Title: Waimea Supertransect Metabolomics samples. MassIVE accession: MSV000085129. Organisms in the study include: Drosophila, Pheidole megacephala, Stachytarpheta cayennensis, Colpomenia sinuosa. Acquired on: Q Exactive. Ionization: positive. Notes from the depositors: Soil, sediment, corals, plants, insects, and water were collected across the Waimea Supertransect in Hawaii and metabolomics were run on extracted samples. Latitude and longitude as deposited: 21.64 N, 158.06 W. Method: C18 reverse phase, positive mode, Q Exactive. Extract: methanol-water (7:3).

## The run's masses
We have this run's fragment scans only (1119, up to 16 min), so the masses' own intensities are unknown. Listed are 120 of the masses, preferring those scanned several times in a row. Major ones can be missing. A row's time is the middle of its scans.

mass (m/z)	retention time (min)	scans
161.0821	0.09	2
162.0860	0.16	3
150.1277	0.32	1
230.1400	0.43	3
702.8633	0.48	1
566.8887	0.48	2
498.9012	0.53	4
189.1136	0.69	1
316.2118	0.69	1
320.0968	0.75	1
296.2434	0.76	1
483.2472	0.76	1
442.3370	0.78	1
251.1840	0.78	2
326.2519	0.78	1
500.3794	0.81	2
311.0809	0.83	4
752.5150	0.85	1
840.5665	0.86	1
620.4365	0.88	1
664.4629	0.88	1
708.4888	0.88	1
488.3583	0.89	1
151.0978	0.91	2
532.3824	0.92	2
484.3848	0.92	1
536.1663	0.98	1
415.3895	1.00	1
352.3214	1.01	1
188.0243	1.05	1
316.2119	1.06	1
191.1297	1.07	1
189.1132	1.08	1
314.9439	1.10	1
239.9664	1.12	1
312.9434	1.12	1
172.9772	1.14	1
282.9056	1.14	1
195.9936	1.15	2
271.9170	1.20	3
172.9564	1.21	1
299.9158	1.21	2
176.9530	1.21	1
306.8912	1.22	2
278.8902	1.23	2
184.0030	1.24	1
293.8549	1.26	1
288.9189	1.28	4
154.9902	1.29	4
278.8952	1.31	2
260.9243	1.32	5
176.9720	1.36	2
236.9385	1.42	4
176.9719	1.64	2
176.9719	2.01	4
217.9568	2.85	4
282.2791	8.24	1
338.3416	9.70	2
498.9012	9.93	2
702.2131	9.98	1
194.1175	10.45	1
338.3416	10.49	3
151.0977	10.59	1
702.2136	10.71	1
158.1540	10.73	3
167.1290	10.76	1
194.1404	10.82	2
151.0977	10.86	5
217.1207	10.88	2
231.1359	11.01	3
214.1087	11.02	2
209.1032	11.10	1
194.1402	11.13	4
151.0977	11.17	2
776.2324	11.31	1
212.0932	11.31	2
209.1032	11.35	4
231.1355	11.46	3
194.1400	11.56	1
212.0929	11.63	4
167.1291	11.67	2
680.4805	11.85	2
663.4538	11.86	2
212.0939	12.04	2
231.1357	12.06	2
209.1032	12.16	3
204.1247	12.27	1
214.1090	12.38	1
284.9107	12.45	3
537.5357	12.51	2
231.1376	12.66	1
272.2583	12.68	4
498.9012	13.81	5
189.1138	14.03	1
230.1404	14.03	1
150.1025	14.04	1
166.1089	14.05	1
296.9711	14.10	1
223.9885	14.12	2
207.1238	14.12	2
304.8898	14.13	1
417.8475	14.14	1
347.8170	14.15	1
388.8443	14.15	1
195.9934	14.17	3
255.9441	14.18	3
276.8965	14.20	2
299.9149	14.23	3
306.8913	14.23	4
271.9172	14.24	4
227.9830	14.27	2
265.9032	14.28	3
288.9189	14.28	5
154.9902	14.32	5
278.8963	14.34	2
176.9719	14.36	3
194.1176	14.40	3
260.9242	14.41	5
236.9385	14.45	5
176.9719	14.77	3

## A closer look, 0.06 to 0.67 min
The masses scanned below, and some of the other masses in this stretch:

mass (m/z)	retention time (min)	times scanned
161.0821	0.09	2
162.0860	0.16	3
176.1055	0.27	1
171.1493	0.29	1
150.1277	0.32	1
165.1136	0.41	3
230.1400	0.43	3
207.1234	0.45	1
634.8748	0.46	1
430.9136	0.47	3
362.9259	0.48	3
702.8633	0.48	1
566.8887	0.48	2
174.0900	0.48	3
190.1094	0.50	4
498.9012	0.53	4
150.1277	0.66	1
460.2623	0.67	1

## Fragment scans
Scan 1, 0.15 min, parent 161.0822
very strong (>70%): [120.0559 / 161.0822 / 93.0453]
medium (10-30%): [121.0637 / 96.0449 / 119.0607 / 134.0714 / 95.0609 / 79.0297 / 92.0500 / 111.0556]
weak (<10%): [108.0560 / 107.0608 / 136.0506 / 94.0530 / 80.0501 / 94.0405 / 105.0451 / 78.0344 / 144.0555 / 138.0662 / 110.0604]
Ion formula C8H9N4+; adduct and structure open. Estimated probability 1.00.
Peak assignments: 79.0297 C4H3N2+ (C4H6N2 lost); 80.0501 C5H6N+ (C3H3N3 lost); 92.0500 C6H6N+ (C2H3N3 lost); 93.0453 C5H5N2+ (C3H4N2 lost); 94.0405 C4H4N3+ (C4H5N lost); 95.0609 C5H7N2+ (C3H2N2 lost); 105.0451 C6H5N2+ (C2H4N2 lost); 107.0608 C6H7N2+ (C2H2N2 lost); 108.0560 C5H6N3+ (C3H3N lost); 119.0607 C7H7N2+ (CH2N2 lost); 120.0559 C6H6N3+ (C2H3N lost); 121.0637 C6H7N3+•; 134.0714 C7H8N3+ (HCN lost); 161.0822 C8H9N4+ (precursor)

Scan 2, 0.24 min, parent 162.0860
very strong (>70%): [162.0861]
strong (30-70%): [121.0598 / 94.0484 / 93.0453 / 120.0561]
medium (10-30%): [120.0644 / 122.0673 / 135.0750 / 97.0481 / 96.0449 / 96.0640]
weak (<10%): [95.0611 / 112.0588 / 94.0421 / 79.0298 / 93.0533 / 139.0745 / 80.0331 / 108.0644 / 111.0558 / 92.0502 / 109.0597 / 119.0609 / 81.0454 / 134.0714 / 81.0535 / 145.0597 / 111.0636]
Ion formula C8H9N4+; adduct and structure open. What was isolated is the M+1 isotope of that ion.

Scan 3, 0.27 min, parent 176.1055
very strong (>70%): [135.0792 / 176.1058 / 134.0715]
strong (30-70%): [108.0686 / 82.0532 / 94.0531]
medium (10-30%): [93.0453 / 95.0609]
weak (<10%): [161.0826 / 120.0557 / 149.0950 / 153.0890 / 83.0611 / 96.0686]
Best ion formula, uncertain: C9H15NNaO+. This ion alone may not settle the call. Estimated probability 0.85.
Peak assignments: 135.0792 C7H12NaO+ (C2H3N lost); 149.0950 C8H14NaO+ (HCN lost); 176.1058 C9H15NNaO+ (precursor)

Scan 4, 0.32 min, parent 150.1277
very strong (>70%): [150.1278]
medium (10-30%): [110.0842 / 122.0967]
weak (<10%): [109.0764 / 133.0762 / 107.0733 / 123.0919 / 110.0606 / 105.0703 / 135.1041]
Ion formula C10H16N+; adduct and structure open.

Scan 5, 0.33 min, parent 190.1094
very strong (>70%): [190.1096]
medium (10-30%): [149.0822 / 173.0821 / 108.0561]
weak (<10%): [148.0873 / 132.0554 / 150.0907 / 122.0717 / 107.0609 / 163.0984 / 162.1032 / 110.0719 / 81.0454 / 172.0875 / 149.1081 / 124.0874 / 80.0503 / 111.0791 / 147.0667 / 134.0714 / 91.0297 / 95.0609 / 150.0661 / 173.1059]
Ion formula C9H12N5+; adduct and structure open. Estimated probability 0.99.
Peak assignments: 80.0503 C5H6N+; 81.0454 C4H5N2+; 107.0609 C6H7N2+ (C3H5N3 lost); 108.0561 C5H6N3+ (C4H6N2 lost); 110.0719 C5H8N3+ (C4H4N2 lost); 122.0717 C6H8N3+ (C3H4N2 lost); 124.0874 C6H10N3+ (C3H2N2 lost); 132.0554 C7H6N3+ (C2H6N2 lost); 148.0873 C8H10N3+ (CH2N2 lost); 149.0822 C7H9N4+ (C2H3N lost); 150.0907 C7H10N4+•; 163.0984 C8H11N4+ (HCN lost); 173.0821 C9H9N4+ (NH3 lost); 190.1096 C9H12N5+ (precursor)

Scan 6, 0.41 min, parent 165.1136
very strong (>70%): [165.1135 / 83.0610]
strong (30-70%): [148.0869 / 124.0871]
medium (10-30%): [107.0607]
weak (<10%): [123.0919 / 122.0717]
Ion formula C8H13N4+; adduct and structure open. Estimated probability 1.00.
Peak assignments: 83.0610 C4H7N2+ (C4H6N2 lost); 107.0607 C6H7N2+ (C2H6N2 lost); 123.0919 C7H11N2+ (CH2N2 lost); 124.0871 C6H10N3+ (C2H3N lost); 148.0869 C8H10N3+ (NH3 lost); 165.1135 C8H13N4+ (precursor)

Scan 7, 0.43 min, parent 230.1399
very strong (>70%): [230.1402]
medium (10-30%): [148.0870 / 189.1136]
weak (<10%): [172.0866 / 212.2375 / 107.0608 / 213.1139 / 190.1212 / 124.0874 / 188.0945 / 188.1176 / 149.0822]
Ion formula C12H16N5+; adduct and structure open. Estimated probability 1.00. Class: Diazines.
Peak assignments: 107.0608 C6H7N2+; 124.0874 C6H10N3+; 148.0870 C8H10N3+ (C4H6N2 lost); 172.0866 C10H10N3+ (C2H6N2 lost); 188.0945 C9H10N5+ (C3H6 lost); 189.1136 C10H13N4+ (C2H3N lost); 213.1139 C12H13N4+ (NH3 lost); 230.1402 C12H16N5+ (precursor)

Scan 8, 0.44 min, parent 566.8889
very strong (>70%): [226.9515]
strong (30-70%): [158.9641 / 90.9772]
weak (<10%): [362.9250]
Likely salt cluster ion. Estimated probability 0.80.

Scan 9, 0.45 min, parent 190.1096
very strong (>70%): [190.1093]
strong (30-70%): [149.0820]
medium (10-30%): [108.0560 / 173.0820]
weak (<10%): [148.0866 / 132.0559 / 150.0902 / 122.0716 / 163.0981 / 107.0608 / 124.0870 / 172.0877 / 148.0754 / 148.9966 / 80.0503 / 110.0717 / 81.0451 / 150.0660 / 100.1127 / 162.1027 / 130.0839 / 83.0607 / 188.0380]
Ion formula C9H12N5+; adduct and structure open. Estimated probability 1.00.
Peak assignments: 80.0503 C5H6N+; 107.0608 C6H7N2+ (C3H5N3 lost); 108.0560 C5H6N3+ (C4H6N2 lost); 110.0717 C5H8N3+ (C4H4N2 lost); 122.0716 C6H8N3+ (C3H4N2 lost); 124.0870 C6H10N3+ (C3H2N2 lost); 132.0559 C7H6N3+ (C2H6N2 lost); 148.0866 C8H10N3+ (CH2N2 lost); 149.0820 C7H9N4+ (C2H3N lost); 150.0902 C7H10N4+•; 163.0981 C8H11N4+ (HCN lost); 173.0820 C9H9N4+ (NH3 lost); 190.1093 C9H12N5+ (precursor)

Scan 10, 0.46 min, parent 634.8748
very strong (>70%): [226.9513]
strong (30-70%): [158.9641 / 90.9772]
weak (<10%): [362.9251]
Likely salt cluster ion. Estimated probability 0.80.

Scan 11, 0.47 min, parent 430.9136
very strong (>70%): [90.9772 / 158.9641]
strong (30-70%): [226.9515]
Likely salt cluster ion. Estimated probability 0.84.

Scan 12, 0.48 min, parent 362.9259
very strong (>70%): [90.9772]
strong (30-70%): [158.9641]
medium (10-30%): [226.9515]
Likely salt cluster ion. Estimated probability 0.94.

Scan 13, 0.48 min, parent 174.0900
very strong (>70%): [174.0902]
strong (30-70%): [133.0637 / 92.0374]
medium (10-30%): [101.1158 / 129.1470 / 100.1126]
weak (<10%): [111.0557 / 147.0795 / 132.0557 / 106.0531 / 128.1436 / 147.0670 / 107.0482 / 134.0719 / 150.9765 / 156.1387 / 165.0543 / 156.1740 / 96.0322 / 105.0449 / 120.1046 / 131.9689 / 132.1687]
Precursor loses HCN to 147.0795. Small ions: 132.0557 C7H6N3+. No confident formula. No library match.

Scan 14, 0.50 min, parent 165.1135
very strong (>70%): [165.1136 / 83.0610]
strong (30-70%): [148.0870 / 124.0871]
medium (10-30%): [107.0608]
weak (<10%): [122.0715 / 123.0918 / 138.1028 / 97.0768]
Ion formula C8H13N4+; adduct and structure open. Estimated probability 1.00.
Peak assignments: 83.0610 C4H7N2+ (C4H6N2 lost); 107.0608 C6H7N2+ (C2H6N2 lost); 122.0715 C6H8N3+ (C2H5N lost); 123.0918 C7H11N2+ (CH2N2 lost); 124.0871 C6H10N3+ (C2H3N lost); 148.0870 C8H10N3+ (NH3 lost); 165.1136 C8H13N4+ (precursor)

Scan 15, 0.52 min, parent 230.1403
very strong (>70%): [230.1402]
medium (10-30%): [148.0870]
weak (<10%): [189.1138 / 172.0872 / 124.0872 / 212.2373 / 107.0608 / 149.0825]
Ion formula C12H16N5+; adduct and structure open. Estimated probability 1.00. Class: Diazines.
Peak assignments: 107.0608 C6H7N2+; 124.0872 C6H10N3+; 148.0870 C8H10N3+ (C4H6N2 lost); 172.0872 C10H10N3+ (C2H6N2 lost); 189.1138 C10H13N4+ (C2H3N lost); 230.1402 C12H16N5+ (precursor)

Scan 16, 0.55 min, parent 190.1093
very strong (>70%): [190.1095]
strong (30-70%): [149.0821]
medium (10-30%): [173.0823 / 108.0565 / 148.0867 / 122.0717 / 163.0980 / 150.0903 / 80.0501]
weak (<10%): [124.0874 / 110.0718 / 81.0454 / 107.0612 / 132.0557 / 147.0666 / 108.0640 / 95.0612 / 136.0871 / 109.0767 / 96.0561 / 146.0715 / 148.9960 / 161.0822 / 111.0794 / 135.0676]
Ion formula C9H12N5+; adduct and structure open. Estimated probability 0.99.
Peak assignments: 80.0501 C5H6N+; 81.0454 C4H5N2+; 95.0612 C5H7N2+ (C4H5N3 lost); 96.0561 C4H6N3+ (C5H6N2 lost); 107.0612 C6H7N2+ (C3H5N3 lost); 108.0565 C5H6N3+ (C4H6N2 lost); 109.0767 C6H9N2+ (C3H3N3 lost); 110.0718 C5H8N3+ (C4H4N2 lost); 122.0717 C6H8N3+ (C3H4N2 lost); 124.0874 C6H10N3+ (C3H2N2 lost); 132.0557 C7H6N3+ (C2H6N2 lost); 136.0871 C7H10N3+ (C2H2N2 lost); 146.0715 C8H8N3+ (CH4N2 lost); 147.0666 C7H7N4+ (C2H5N lost); 148.0867 C8H10N3+ (CH2N2 lost); 149.0821 C7H9N4+ (C2H3N lost); 150.0903 C7H10N4+•; 163.0980 C8H11N4+ (HCN lost); 173.0823 C9H9N4+ (NH3 lost); 190.1095 C9H12N5+ (precursor)

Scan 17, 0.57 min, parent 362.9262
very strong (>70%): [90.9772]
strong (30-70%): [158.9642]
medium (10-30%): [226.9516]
Likely salt cluster ion. Estimated probability 0.94.

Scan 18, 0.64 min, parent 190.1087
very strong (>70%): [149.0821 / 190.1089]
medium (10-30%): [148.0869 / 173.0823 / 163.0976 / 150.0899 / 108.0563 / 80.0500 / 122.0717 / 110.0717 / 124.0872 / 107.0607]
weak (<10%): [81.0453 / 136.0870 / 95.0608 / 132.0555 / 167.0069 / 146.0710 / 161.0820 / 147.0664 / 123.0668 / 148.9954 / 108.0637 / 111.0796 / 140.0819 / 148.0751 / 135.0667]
Ion formula C9H12N5+; adduct and structure open. Estimated probability 0.99.
Peak assignments: 80.0500 C5H6N+; 81.0453 C4H5N2+; 95.0608 C5H7N2+ (C4H5N3 lost); 107.0607 C6H7N2+ (C3H5N3 lost); 108.0563 C5H6N3+ (C4H6N2 lost); 110.0717 C5H8N3+ (C4H4N2 lost); 122.0717 C6H8N3+ (C3H4N2 lost); 124.0872 C6H10N3+ (C3H2N2 lost); 132.0555 C7H6N3+ (C2H6N2 lost); 136.0870 C7H10N3+ (C2H2N2 lost); 146.0710 C8H8N3+ (CH4N2 lost); 147.0664 C7H7N4+ (C2H5N lost); 148.0869 C8H10N3+ (CH2N2 lost); 149.0821 C7H9N4+ (C2H3N lost); 150.0899 C7H10N4+•; 161.0820 C8H9N4+ (CH3N lost); 163.0976 C8H11N4+ (HCN lost); 173.0823 C9H9N4+ (NH3 lost); 190.1089 C9H12N5+ (precursor)

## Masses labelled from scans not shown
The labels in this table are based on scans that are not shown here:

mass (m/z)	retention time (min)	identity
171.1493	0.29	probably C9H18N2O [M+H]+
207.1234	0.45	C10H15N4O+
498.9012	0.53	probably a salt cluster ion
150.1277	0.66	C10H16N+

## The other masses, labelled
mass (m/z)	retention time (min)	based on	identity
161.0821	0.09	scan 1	C8H9N4+
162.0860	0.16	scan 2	perhaps an isotope peak of C8H9N4+
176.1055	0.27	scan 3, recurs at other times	tentatively C9H15NNaO+ (perhaps background, or a peak's tail)
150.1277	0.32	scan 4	probably C10H16N+
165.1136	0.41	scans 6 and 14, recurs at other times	C8H13N4+ (perhaps background, or a peak's tail)
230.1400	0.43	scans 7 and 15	C12H16N5+
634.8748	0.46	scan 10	probably a salt cluster ion
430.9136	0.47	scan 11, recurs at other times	probably a salt cluster ion (perhaps background, or a peak's tail)
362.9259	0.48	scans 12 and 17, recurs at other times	probably a salt cluster ion (perhaps background, or a peak's tail)
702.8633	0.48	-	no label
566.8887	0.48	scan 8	probably a salt cluster ion
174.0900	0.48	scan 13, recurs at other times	no label (perhaps background, or a peak's tail)
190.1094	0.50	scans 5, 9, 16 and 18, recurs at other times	C9H12N5+ (perhaps background, or a peak's tail)
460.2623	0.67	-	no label